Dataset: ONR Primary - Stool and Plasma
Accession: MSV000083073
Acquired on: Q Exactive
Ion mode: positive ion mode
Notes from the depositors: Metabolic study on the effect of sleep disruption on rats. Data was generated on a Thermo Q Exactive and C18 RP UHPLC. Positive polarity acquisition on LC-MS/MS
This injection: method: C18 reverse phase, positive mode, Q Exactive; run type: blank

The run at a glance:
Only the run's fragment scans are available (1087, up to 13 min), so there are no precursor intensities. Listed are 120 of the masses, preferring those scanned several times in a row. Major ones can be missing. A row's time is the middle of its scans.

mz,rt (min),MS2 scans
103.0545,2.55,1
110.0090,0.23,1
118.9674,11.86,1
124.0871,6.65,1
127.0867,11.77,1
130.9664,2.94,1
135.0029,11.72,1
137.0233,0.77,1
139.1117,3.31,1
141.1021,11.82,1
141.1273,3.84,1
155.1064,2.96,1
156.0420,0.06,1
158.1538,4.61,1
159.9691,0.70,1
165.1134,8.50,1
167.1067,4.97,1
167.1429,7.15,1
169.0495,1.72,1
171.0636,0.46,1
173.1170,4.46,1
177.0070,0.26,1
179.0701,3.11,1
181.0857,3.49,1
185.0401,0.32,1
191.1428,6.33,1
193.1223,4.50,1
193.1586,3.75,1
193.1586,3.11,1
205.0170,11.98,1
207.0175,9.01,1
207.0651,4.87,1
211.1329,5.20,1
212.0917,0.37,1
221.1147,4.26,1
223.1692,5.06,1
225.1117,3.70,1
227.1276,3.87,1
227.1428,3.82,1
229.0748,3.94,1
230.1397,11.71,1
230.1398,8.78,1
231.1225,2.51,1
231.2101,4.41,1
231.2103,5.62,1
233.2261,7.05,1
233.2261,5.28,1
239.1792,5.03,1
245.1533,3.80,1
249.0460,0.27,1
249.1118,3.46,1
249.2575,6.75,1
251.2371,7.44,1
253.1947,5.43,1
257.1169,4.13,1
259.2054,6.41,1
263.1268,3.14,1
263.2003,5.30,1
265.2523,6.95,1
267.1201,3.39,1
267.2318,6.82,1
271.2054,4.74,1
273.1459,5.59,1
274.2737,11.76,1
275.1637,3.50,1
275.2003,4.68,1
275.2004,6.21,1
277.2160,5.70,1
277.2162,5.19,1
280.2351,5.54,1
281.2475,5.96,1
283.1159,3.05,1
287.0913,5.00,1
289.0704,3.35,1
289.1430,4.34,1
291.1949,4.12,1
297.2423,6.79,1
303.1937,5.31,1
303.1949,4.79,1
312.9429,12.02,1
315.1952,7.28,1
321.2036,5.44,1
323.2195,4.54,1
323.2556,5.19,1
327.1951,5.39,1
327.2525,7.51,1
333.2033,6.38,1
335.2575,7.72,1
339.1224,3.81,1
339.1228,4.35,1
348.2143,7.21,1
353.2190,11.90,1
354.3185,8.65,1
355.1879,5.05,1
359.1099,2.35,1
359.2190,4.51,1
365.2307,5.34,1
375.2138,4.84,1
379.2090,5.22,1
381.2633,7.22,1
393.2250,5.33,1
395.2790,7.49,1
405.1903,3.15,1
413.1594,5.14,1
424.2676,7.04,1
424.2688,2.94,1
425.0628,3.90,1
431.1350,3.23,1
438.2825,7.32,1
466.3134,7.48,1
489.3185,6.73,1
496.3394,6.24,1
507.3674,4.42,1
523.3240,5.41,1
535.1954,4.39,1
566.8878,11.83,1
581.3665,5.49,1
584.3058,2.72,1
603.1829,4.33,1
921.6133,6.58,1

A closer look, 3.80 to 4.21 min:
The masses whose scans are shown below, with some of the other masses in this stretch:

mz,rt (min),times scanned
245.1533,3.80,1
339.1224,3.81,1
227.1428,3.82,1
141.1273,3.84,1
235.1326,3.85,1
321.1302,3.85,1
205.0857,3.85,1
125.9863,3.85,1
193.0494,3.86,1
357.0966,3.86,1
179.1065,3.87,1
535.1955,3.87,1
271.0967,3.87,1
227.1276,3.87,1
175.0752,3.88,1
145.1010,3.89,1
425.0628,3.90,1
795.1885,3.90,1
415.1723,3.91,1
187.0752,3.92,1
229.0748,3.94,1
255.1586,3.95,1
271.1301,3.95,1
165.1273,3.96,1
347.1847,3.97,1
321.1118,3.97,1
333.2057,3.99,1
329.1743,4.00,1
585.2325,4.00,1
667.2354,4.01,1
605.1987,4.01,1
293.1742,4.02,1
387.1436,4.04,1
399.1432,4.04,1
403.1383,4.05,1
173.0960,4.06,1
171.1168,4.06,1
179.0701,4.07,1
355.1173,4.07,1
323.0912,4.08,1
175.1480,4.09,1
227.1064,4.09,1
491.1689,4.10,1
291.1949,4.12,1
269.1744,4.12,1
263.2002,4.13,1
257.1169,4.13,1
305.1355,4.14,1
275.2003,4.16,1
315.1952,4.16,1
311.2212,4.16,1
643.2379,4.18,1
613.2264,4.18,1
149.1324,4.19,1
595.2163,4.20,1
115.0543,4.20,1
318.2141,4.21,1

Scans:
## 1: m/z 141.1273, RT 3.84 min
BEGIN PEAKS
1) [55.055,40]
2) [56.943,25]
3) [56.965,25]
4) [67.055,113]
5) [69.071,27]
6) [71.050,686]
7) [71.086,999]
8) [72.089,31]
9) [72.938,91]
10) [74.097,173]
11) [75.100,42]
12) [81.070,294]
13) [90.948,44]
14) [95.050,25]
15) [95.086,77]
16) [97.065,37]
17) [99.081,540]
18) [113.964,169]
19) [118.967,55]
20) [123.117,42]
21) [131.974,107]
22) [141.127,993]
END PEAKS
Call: Likely formula C9H16O ([M+H]+, ion C9H17O+).
Peak assignments:
- 141.127 C9H17O+ (precursor)
- 123.117 C9H15+ loss of H2O
- 99.081 C6H11O+ loss of C3H6
- 95.086 C7H11+ loss of C2H6O
- 81.070 C6H9+ loss of C3H8O
- 71.086 C5H11+ loss of C4H6O
- 71.050 C4H7O+ loss of C5H10
- 67.055 C5H7+ loss of C4H10O
- 55.055 C4H7+ loss of C5H10O
Possible structures for C9H16O [M+H]+ (probability):
- 1-Nonen-4-one, C=CCC(=O)CCCCC (12%)
- other (88%)

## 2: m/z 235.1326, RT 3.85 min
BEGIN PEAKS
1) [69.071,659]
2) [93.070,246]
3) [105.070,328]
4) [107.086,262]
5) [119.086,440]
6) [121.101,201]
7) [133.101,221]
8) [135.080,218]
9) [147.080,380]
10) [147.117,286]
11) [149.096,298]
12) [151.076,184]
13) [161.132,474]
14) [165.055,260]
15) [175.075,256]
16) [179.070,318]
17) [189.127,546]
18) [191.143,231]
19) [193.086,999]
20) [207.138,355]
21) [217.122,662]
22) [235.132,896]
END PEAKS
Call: The ion is C14H19O3+.
Peak assignments:
- 235.132 C14H19O3+ (precursor)
- 217.122 C14H17O2+ loss of H2O
- 207.138 C13H19O2+ loss of CO
- 193.086 C11H13O3+ loss of C3H6
- 191.143 C13H19O+ loss of CO2
- 189.127 C13H17O+ loss of CH2O2
- 179.070 C10H11O3+ loss of C4H8
- 175.075 C11H11O2+ loss of C3H8O
- 165.055 C9H9O3+ loss of C5H10
- 161.132 C12H17+ loss of C2H2O3
- 151.076 C9H11O2+ loss of C5H8O
- 149.096 C10H13O+ loss of C4H6O2
- 147.117 C11H15+ loss of C3H4O3
- 147.080 C10H11O+ loss of C4H8O2
- 135.080 C9H11O+
- 133.101 C10H13+
- 121.101 C9H13+
- 119.086 C9H11+
- 107.086 C8H11+
- 105.070 C8H9+
- 93.070 C7H9+
- 69.071 C5H9+
Possible structures for C14H18O3 [M+H]+ (probability):
- CC(C)=CCCC1=CCC2C(=O)OC(=O)C2C1 (18%)
- CC(C)=CC1CC(C)C(C)C2=C1C(=O)OC2=O (11%)
- CC(C)C12CCC(C)(CC1)C1=C2C(=O)OC1=O (7%)
- CC(C)C12C(=O)OC(=O)C1=C1CCC2(C)CC1 (6%)
- CC(C)=CCC1C(C)=CCC2C(=O)OC(=O)C21 (5%)
- other (53%)

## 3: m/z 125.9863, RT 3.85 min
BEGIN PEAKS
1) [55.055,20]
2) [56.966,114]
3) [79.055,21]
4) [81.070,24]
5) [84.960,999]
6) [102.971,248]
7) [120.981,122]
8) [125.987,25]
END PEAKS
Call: Reads as calcium adduct ion (CaC3H4NO2+).

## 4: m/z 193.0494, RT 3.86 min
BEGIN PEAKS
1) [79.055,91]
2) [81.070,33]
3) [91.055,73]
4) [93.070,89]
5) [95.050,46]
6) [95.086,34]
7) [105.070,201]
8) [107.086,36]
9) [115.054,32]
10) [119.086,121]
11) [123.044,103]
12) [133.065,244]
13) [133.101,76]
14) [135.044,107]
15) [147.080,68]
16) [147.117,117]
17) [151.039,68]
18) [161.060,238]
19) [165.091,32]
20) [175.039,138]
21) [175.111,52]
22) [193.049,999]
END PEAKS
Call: The ion is C10H9O4+.
Peak assignments:
- 193.049 C10H9O4+ (precursor)
- 175.039 C10H7O3+ loss of H2O
- 151.039 C8H7O3+ loss of C2H2O
- 135.044 C8H7O2+ loss of C2H2O2
- 123.044 C7H7O2+ loss of C3H2O2
- 115.054 C9H7+ loss of CH2O4
- 105.070 C8H9+ loss of C2O4
- 95.050 C6H7O+ loss of C4H2O3
- 93.070 C7H9+ loss of C3O4
- 91.055 C7H7+
- 79.055 C6H7+

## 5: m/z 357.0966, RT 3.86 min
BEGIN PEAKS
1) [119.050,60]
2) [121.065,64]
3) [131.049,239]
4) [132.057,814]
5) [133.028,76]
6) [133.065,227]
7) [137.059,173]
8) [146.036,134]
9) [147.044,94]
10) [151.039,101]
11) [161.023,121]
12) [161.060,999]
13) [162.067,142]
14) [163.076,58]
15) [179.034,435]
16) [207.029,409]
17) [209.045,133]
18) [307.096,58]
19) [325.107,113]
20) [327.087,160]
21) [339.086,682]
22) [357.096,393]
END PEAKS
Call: Likely formula C19H16O7 ([M+H]+, ion C19H17O7+). Likely class: Coumarinolignans. This scan alone may not settle the call.
Peak assignments:
- 357.096 C19H17O7+ (precursor)
- 339.086 C19H15O6+ loss of H2O
- 327.087 C18H15O6+ loss of CH2O
- 209.045 C10H9O5+
- 207.029 C10H7O5+
- 179.034 C9H7O4+
- 163.076 C10H11O2+
- 162.067 C10H10O2+•
- 161.060 C10H9O2+
- 161.023 C9H5O3+
- 151.039 C8H7O3+
- 147.044 C9H7O2+
- 146.036 C9H6O2+•
- 137.059 C8H9O2+
- 133.065 C9H9O+
- 133.028 C8H5O2+
- 132.057 C9H8O+•
- 131.049 C9H7O+
- 121.065 C8H9O+
- 119.050 C8H7O+

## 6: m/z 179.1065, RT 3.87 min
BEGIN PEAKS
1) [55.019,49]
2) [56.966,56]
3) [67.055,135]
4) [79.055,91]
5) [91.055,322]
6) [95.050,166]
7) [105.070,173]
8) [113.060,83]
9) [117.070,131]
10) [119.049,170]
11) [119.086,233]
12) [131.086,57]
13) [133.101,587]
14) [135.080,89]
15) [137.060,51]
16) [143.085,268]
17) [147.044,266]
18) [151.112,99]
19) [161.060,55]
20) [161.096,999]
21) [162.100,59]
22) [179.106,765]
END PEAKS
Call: Likely formula C11H14O2 ([M+H]+, ion C11H15O2+).
Peak assignments:
- 179.106 C11H15O2+ (precursor)
- 161.096 C11H13O+ loss of H2O
- 151.112 C10H15O+ loss of CO
- 143.085 C11H11+ loss of 2 H2O
- 137.060 C8H9O2+ loss of C3H6
- 135.080 C9H11O+ loss of C2H4O
- 133.101 C10H13+ loss of CH2O2
- 131.086 C10H11+ loss of CH4O2
- 119.086 C9H11+ loss of C2H4O2
- 119.049 C8H7O+ loss of C3H8O
- 117.070 C9H9+ loss of C2H6O2
- 113.060 C6H9O2+ loss of C5H6
- 105.070 C8H9+ loss of C3H6O2
- 95.050 C6H7O+ loss of C5H8O
- 91.055 C7H7+ loss of C4H8O2
- 79.055 C6H7+
- 67.055 C5H7+
- 55.019 C3H3O+
Possible structures (probability):
- Loliolide, CC1(C)CC(O)CC2(C)OC(=O)C=C12 as [M+H-H2O]+ (19%)
- 4a,7-dimethyl-6,8a-dihydro-5H-chromen-2-one, CC1=CC2OC(=O)C=CC2(C)CC1 as [M+H]+ (4%)
- other (77%)

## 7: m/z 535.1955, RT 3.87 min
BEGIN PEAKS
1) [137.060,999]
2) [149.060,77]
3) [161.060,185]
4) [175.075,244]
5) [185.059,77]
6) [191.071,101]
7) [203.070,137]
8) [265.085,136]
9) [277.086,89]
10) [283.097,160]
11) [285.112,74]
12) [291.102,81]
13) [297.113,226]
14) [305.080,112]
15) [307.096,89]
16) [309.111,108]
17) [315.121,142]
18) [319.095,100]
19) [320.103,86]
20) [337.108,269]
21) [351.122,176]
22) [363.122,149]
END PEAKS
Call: Tentatively COc1cc(C2Oc3c(OC)cc(C4Oc5c(OC)cc(C=CC=O)cc5C4CO)cc3C2CO)ccc1O or a related isomer (C30H30O9, [M+H]+).
Peak assignments:
- 337.108 C20H17O5+
- 297.113 C18H17O4+
- 291.102 C19H15O3+
- 285.112 C17H17O4+
- 283.097 C17H15O4+
- 277.086 C18H13O3+
- 203.070 C12H11O3+
- 191.071 C11H11O3+
- 175.075 C11H11O2+
- 161.060 C10H9O2+
- 149.060 C9H9O2+
- 137.060 C8H9O2+
Possible structures for C30H30O9 [M+H]+ (probability):
- COc1cc(C2Oc3c(OC)cc(C4Oc5c(OC)cc(C=CC=O)cc5C4CO)cc3C2CO)ccc1O (32%)
- other (68%)

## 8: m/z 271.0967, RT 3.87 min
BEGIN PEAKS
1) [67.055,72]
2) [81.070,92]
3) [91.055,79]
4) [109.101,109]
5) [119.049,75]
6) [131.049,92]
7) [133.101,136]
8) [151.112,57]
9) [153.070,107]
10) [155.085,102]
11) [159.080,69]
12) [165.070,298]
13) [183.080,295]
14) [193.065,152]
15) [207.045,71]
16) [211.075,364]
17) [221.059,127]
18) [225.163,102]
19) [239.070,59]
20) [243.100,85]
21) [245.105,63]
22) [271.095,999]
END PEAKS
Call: Mass differences fit CH4O to 239.070. By mass alone: 155.085 C12H11+, 133.101 C10H13+, 91.055 C7H7+, 81.070 C6H9+.

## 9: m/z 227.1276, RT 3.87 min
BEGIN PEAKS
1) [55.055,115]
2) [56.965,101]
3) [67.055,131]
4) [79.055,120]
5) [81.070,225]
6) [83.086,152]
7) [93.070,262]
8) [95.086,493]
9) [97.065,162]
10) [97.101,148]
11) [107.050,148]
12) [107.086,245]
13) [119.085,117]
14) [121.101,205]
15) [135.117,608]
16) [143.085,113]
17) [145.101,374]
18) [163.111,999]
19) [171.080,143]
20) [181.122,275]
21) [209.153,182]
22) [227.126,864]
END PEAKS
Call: Mass differences fit CH2O2 to 181.122, CH2O2 + H2O to 163.111, C5H8O4 to 95.086, C6H10O4 to 81.070. By mass alone: 135.117 C10H15+, 121.101 C9H13+, 119.085 C9H11+, 107.086 C8H11+, 107.050 C7H7O+, 97.101 C7H13+, 97.065 C6H9O+, 95.086 C7H11+, 93.070 C7H9+, 83.086 C6H11+, 81.070 C6H9+, 79.055 C6H7+.

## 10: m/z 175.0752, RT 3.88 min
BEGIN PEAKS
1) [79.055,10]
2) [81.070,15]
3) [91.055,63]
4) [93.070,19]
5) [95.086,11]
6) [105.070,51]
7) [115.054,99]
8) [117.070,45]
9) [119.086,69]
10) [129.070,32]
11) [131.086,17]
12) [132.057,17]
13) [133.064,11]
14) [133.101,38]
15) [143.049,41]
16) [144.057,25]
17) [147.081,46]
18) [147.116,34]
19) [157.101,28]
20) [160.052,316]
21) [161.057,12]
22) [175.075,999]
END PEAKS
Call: The ion is C11H11O2+.
Peak assignments:
- 175.075 C11H11O2+ (precursor)
- 160.052 C10H8O2+•
- 147.081 C10H11O+ loss of CO
- 143.049 C10H7O+ loss of CH4O
- 131.086 C10H11+ loss of CO2
- 129.070 C10H9+ loss of CH2O2
- 119.086 C9H11+ loss of C2O2
- 117.070 C9H9+ loss of C2H2O2
- 115.054 C9H7+ loss of C2H4O2
- 105.070 C8H9+ loss of C3H2O2
- 93.070 C7H9+ loss of C4H2O2
- 91.055 C7H7+ loss of C4H4O2

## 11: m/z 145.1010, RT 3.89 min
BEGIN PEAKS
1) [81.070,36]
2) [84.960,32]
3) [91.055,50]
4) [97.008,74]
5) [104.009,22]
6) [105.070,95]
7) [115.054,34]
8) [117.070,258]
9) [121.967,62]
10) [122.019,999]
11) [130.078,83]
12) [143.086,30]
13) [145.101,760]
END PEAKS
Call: The ion is C11H13+.

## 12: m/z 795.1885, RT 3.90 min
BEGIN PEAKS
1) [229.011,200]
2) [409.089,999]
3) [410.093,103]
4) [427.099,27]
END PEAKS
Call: The ion is C40H36NaO16+.

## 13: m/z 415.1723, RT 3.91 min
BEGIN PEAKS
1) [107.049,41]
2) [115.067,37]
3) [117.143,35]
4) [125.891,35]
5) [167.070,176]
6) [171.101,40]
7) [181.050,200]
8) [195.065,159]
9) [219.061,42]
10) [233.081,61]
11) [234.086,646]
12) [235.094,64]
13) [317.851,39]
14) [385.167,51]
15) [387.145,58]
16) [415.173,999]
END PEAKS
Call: Likely formula C21H28O7 ([M+Na]+, ion C21H28NaO7+).
Peak assignments:
- 415.173 C21H28NaO7+ (precursor)
- 235.094 C11H16NaO4+
- 234.086 C11H15NaO4+•
- 233.081 C13H13O4+
- 195.065 C10H11O4+
- 181.050 C9H9O4+
- 171.101 C9H15O3+
- 167.070 C9H11O3+
- 107.049 C7H7O+
Possible structures for C21H28O7 [M+Na]+ (probability):
- COc1cc(C(O)C(C)Oc2c(OC)cc(CCCO)cc2OC)ccc1O (in silico) (18%)
- other (82%)

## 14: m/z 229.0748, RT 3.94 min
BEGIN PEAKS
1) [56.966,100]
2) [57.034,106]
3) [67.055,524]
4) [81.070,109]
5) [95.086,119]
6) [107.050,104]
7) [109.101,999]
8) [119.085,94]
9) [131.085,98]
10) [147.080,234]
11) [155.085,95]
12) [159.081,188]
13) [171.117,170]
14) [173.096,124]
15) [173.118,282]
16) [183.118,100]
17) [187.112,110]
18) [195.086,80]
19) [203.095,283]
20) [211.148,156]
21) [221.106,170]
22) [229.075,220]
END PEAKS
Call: By mass alone: 109.101 C8H13+, 107.050 C7H7O+, 95.086 C7H11+, 81.070 C6H9+.

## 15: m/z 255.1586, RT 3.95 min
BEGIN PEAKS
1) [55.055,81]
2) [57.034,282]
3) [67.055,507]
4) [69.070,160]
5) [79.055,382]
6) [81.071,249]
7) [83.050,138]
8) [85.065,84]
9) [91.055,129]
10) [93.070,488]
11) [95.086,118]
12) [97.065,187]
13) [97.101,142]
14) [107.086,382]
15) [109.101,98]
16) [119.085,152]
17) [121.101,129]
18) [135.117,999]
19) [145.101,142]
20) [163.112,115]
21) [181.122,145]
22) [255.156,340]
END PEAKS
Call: Likely formula C14H22O4 ([M+H]+, ion C14H23O4+).
Peak assignments:
- 163.112 C11H15O+ loss of C3H8O3
- 145.101 C11H13+
- 135.117 C10H15+
- 121.101 C9H13+
- 119.085 C9H11+
- 109.101 C8H13+
- 107.086 C8H11+
- 97.101 C7H13+
- 97.065 C6H9O+
- 95.086 C7H11+
- 93.070 C7H9+
- 91.055 C7H7+
- 85.065 C5H9O+
- 83.050 C5H7O+
- 81.071 C6H9+
- 79.055 C6H7+
- 69.070 C5H9+
- 67.055 C5H7+
- 57.034 C3H5O+
- 55.055 C4H7+

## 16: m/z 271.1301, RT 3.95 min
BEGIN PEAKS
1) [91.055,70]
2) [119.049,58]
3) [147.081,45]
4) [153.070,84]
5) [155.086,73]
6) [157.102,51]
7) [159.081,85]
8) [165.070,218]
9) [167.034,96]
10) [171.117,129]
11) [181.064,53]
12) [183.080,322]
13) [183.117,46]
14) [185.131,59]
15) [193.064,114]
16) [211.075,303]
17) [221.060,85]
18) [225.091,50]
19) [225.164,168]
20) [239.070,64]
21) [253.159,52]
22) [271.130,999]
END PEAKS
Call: Likely formula C15H20O3 ([M+Na]+, ion C15H20NaO3+). This ion alone may not settle the call.
Peak assignments:
- 271.130 C15H20NaO3+ (precursor)
- 183.117 C14H15+
- 183.080 C13H11O+
- 171.117 C13H15+
- 165.070 C13H9+
- 159.081 C11H11O+
- 157.102 C12H13+
- 155.086 C12H11+
- 153.070 C12H9+
- 147.081 C10H11O+
- 119.049 C8H7O+
- 91.055 C7H7+

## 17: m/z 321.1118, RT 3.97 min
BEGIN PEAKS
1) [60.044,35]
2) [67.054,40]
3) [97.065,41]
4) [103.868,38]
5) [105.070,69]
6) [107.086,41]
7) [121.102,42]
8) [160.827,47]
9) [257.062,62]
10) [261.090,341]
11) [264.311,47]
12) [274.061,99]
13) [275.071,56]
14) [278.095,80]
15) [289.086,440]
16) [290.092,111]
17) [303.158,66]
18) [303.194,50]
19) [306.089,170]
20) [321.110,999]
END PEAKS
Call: Mass differences fit CH4O to 289.086, C2H6O to 275.071. By mass alone: 121.102 C9H13+, 107.086 C8H11+, 105.070 C8H9+, 97.065 C6H9O+, 67.054 C5H7+, 60.044 C2H6NO+.

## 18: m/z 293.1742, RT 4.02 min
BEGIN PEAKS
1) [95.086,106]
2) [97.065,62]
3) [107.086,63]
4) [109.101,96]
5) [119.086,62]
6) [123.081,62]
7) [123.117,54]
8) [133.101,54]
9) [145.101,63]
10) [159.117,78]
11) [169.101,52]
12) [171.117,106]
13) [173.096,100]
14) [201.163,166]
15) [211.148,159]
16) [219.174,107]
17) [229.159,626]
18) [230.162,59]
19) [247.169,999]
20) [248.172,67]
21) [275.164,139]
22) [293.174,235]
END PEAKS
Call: Likely formula C17H24O4 ([M+H]+, ion C17H25O4+).
Peak assignments:
- 293.174 C17H25O4+ (precursor)
- 275.164 C17H23O3+ loss of H2O
- 247.169 C16H23O2+ loss of CH2O2
- 229.159 C16H21O+ loss of CH2O2 + H2O
- 219.174 C15H23O+ loss of C2H2O3
- 211.148 C16H19+
- 201.163 C15H21+ loss of C2H4O4
- 173.096 C12H13O+
- 171.117 C13H15+
- 159.117 C12H15+
- 145.101 C11H13+
- 133.101 C10H13+
- 123.117 C9H15+
- 123.081 C8H11O+
- 119.086 C9H11+
- 109.101 C8H13+
- 107.086 C8H11+
- 97.065 C6H9O+
- 95.086 C7H11+
Possible structures for C17H24O4 [M+H]+ (probability):
- Aquilarabietic acid K, CC1(C(=O)O)CCCC2(C)C3CCC(=O)CC3C(=O)CC12 (40%)
- CC1(C(=O)O)CCCC2(C)C1CCC13OC1C(=O)CCC23 (6%)
- CC1(C(=O)O)CCCC2(C)C1CCC1=CC(=O)CCC12O (5%)
- other (49%)

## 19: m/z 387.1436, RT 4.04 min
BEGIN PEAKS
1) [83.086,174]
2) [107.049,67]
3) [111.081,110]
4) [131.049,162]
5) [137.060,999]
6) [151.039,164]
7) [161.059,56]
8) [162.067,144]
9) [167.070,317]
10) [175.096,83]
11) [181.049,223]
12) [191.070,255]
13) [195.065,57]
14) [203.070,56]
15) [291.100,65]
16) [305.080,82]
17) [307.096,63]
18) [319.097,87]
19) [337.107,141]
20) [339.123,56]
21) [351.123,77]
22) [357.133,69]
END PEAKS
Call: The ion is C21H23O7+.
Peak assignments:
- 357.133 C20H21O6+ loss of CH2O
- 351.123 C21H19O5+ loss of 2 H2O
- 339.123 C20H19O5+ loss of CH4O2
- 319.097 C20H15O4+
- 307.096 C19H15O4+
- 203.070 C12H11O3+
- 195.065 C10H11O4+
- 191.070 C11H11O3+
- 181.049 C9H9O4+
- 175.096 C8H15O4+
- 167.070 C9H11O3+
- 162.067 C10H10O2+•
- 161.059 C10H9O2+
- 151.039 C8H7O3+
- 137.060 C8H9O2+
- 131.049 C9H7O+
- 111.081 C7H11O+
- 107.049 C7H7O+
- 83.086 C6H11+

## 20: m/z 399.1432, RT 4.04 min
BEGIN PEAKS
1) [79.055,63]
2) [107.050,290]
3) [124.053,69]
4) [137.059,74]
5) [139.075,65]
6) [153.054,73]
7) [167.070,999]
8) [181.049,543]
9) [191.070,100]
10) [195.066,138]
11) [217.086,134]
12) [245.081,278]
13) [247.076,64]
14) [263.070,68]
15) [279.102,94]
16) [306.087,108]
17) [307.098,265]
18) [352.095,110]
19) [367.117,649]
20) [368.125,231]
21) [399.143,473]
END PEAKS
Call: The ion is C22H23O7+.
Peak assignments:
- 399.143 C22H23O7+ (precursor)
- 367.117 C21H19O6+ loss of CH4O
- 352.095 C20H16O6+•
- 307.098 C19H15O4+ loss of C3H8O3
- 279.102 C18H15O3+
- 263.070 C17H11O3+
- 247.076 C17H11O2+
- 245.081 C14H13O4+
- 217.086 C13H13O3+
- 195.066 C10H11O4+
- 191.070 C11H11O3+
- 181.049 C9H9O4+
- 167.070 C9H11O3+
- 153.054 C8H9O3+
- 139.075 C8H11O2+
- 137.059 C8H9O2+
- 107.050 C7H7O+
Possible structures (probability):
- COc1cc(C=C2C(=O)OCC2Cc2cc(OC)c(O)c(OC)c2)cc(OC)c1O as [M+H-H2O]+ (in silico) (8%)
- Ciwujiatone, COc1cc(C(=O)C2COC(c3cc(OC)c(O)c(OC)c3)C2CO)cc(OC)c1O as [M+H-2H2O]+ (7%)
- other (85%)

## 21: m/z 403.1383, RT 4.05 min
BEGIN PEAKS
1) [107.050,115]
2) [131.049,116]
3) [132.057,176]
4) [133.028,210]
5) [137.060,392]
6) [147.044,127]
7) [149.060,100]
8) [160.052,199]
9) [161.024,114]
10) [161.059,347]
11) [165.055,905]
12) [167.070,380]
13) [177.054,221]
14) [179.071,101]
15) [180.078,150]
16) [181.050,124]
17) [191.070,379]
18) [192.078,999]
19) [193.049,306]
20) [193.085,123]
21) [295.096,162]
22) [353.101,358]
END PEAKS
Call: Tentatively Bilagrewin, COc1cc(C2Oc3cc(C=CC=O)cc(OC)c3OC2CO)cc(OC)c1O or a related isomer (C21H22O8, [M+H]+). Likely class: Benzodioxanes.
Peak assignments:
- 193.049 C10H9O4+
- 192.078 C11H12O3+•
- 191.070 C11H11O3+
- 181.050 C9H9O4+
- 180.078 C10H12O3+•
- 179.071 C10H11O3+
- 177.054 C10H9O3+
- 167.070 C9H11O3+
- 165.055 C9H9O3+
- 161.059 C10H9O2+
- 161.024 C9H5O3+
- 160.052 C10H8O2+•
- 149.060 C9H9O2+
- 147.044 C9H7O2+
- 137.060 C8H9O2+
- 133.028 C8H5O2+
- 132.057 C9H8O+•
- 131.049 C9H7O+
- 107.050 C7H7O+
Possible structures for C21H22O8 [M+H]+ (probability):
- Bilagrewin, COc1cc(C2Oc3cc(C=CC=O)cc(OC)c3OC2CO)cc(OC)c1O (24%)
- other (76%)

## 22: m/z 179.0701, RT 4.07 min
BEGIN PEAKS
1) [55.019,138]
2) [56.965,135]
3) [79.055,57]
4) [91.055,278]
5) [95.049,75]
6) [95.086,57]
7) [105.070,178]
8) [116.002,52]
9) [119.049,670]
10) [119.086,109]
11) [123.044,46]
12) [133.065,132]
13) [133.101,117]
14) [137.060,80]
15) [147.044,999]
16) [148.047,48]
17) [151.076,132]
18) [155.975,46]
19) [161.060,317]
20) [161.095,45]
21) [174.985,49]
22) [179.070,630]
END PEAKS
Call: Level 2: Coniferyl aldehyde | C10H10O3 | [M+H]+ | COc1cc(C=CC=O)ccc1O Isomers are not excluded. (Benzenoids / Phenols).
Peak assignments:
- 179.070 C10H11O3+ (precursor)
- 161.060 C10H9O2+ loss of H2O
- 151.076 C9H11O2+ loss of CO
- 147.044 C9H7O2+ coumaroyl acylium
- 137.060 C8H9O2+ loss of C2H2O
- 133.065 C9H9O+ loss of CH2O2
- 123.044 C7H7O2+ (*c1ccc(O)c(OC)c1)
- 119.049 C8H7O+ loss of C2H4O2
- 105.070 C8H9+ loss of C2H2O3
- 95.086 C7H11+ loss of C3O3
- 95.049 C6H7O+ loss of C4H4O2
- 91.055 C7H7+ benzyl/tropylium
- 79.055 C6H7+
- 55.019 C3H3O+

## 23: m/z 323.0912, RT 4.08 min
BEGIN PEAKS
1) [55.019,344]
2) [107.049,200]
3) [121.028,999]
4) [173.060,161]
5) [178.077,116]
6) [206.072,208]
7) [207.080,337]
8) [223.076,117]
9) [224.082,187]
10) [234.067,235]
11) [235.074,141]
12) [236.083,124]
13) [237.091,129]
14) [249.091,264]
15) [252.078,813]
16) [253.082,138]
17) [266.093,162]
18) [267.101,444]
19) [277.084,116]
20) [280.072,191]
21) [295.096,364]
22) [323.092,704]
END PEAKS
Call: The ion is C19H15O5+.
Peak assignments:
- 323.092 C19H15O5+ (precursor)
- 295.096 C18H15O4+ loss of CO
- 266.093 C17H14O3+•
- 252.078 C16H12O3+•
- 249.091 C17H13O2+ loss of C2H2O3
- 237.091 C16H13O2+ loss of C3H2O3
- 223.076 C15H11O2+
- 207.080 C15H11O+
- 206.072 C15H10O+•
- 178.077 C14H10+•
- 173.060 C11H9O2+
- 121.028 C7H5O2+
- 107.049 C7H7O+
- 55.019 C3H3O+

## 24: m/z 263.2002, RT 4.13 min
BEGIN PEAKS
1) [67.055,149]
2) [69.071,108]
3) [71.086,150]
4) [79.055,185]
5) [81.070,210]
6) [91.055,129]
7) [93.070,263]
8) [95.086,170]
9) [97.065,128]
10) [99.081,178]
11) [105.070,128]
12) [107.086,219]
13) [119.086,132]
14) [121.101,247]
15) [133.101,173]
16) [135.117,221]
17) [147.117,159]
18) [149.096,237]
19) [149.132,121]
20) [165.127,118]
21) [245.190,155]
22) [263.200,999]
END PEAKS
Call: Tentatively the lipid FA 17:3;O (C17H28O3, [M+H-H2O]+).
Peak assignments:
- 263.200 C17H27O2+ (precursor)
- 245.190 C17H25O+ loss of H2O
- 165.127 C11H17O+ loss of C6H10O
- 149.132 C11H17+
- 149.096 C10H13O+
- 147.117 C11H15+
- 135.117 C10H15+
- 133.101 C10H13+
- 121.101 C9H13+
- 119.086 C9H11+
- 107.086 C8H11+
- 105.070 C8H9+
- 99.081 C6H11O+
- 97.065 C6H9O+
- 95.086 C7H11+
- 93.070 C7H9+
- 91.055 C7H7+
- 81.070 C6H9+
- 79.055 C6H7+
- 71.086 C5H11+
- 69.071 C5H9+
- 67.055 C5H7+

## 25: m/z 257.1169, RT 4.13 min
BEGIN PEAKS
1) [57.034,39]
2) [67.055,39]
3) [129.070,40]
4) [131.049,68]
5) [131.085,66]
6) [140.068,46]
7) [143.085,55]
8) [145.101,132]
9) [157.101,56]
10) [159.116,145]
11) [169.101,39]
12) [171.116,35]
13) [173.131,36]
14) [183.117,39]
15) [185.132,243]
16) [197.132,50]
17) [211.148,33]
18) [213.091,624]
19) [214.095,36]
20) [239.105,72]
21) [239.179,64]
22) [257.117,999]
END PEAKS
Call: The ion is C16H17O3+.
Peak assignments:
- 257.117 C16H17O3+ (precursor)
- 213.091 C14H13O2+ loss of C2H4O
- 185.132 C14H17+ loss of C2O3
- 183.117 C14H15+ loss of C2H2O3
- 171.116 C13H15+ loss of C3H2O3
- 169.101 C13H13+ loss of C3H4O3
- 159.116 C12H15+ loss of C4H2O3
- 157.101 C12H13+
- 145.101 C11H13+
- 143.085 C11H11+
- 131.085 C10H11+
- 131.049 C9H7O+
- 129.070 C10H9+
- 67.055 C5H7+
- 57.034 C3H5O+

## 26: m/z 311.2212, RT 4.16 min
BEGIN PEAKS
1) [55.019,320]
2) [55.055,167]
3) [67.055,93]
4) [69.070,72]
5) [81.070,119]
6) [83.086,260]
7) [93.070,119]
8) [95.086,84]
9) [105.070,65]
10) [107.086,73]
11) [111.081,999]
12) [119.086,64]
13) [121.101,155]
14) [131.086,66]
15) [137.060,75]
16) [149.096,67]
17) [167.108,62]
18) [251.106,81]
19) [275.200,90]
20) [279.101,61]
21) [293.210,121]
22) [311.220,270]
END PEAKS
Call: The ion is C18H31O4+.
Peak assignments:
- 311.220 C18H31O4+ (precursor)
- 275.200 C18H27O2+ loss of 2 H2O
- 167.108 C10H15O2+
- 149.096 C10H13O+
- 137.060 C8H9O2+
- 131.086 C10H11+
- 121.101 C9H13+
- 119.086 C9H11+
- 111.081 C7H11O+
- 107.086 C8H11+
- 105.070 C8H9+
- 95.086 C7H11+
- 93.070 C7H9+
- 83.086 C6H11+
- 81.070 C6H9+
- 69.070 C5H9+
- 67.055 C5H7+
- 55.055 C4H7+
- 55.019 C3H3O+

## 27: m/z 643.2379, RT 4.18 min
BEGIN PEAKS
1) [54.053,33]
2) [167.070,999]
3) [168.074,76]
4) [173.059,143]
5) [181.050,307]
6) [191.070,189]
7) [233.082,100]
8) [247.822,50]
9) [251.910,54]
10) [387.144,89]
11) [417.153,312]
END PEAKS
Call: Likely formula C33H38O13 ([M+H]+, ion C33H39O13+). Likely class: Furanoid lignans.
Peak assignments:
- 387.144 C21H23O7+
- 233.082 C13H13O4+
- 191.070 C11H11O3+
- 181.050 C9H9O4+
- 173.059 C11H9O2+
- 167.070 C9H11O3+

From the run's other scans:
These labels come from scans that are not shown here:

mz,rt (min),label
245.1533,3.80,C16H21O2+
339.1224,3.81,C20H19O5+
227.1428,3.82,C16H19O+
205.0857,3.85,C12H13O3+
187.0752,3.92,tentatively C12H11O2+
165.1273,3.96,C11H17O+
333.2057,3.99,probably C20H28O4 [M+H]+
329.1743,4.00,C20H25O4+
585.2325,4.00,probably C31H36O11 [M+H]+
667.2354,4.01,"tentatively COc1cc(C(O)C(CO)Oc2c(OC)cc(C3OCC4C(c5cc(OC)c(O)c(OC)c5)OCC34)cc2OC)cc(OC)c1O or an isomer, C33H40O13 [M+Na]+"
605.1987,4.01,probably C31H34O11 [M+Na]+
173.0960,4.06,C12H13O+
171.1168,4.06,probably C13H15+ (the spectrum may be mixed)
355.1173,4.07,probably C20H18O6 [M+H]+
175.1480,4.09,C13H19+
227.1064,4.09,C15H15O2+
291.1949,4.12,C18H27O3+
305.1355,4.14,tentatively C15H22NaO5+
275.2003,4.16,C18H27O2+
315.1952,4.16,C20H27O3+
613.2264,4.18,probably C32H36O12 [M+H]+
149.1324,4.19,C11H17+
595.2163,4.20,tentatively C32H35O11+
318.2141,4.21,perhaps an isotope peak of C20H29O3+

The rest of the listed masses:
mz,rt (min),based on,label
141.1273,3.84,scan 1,probably C9H16O [M+H]+
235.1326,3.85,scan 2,C14H19O3+
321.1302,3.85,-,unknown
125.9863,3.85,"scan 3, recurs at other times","probably a calcium adduct ion (perhaps background, or a peak's tail)"
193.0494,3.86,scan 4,C10H9O4+
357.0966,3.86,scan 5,probably C19H16O7 [M+H]+
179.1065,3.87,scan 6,probably C11H14O2 [M+H]+
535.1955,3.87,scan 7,"tentatively COc1cc(C2Oc3c(OC)cc(C4Oc5c(OC)cc(C=CC=O)cc5C4CO)cc3C2CO)ccc1O or an isomer, C30H30O9 [M+H]+"
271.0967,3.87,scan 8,unknown
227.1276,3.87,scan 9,unknown
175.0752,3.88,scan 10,C11H11O2+
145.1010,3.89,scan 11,probably C11H13+
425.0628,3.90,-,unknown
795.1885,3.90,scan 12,probably C40H36NaO16+
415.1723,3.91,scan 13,probably C21H28O7 [M+Na]+
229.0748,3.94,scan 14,unknown
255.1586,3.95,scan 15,probably C14H22O4 [M+H]+
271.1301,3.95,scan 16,probably C15H20O3 [M+Na]+
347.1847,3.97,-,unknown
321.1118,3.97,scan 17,unknown
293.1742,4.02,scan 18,probably C17H24O4 [M+H]+
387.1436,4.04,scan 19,C21H23O7+
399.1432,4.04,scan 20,C22H23O7+
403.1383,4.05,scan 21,"tentatively Bilagrewin or an isomer, C21H22O8 [M+H]+"
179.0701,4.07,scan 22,"putatively Coniferyl aldehyde, C10H10O3 [M+H]+"
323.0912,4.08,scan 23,C19H15O5+
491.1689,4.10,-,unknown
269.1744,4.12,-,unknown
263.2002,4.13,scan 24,"tentatively FA 17:3;O, C17H28O3 [M+H-H2O]+"
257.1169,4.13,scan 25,C16H17O3+
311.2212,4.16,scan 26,C18H31O4+
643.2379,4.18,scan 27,probably C33H38O13 [M+H]+
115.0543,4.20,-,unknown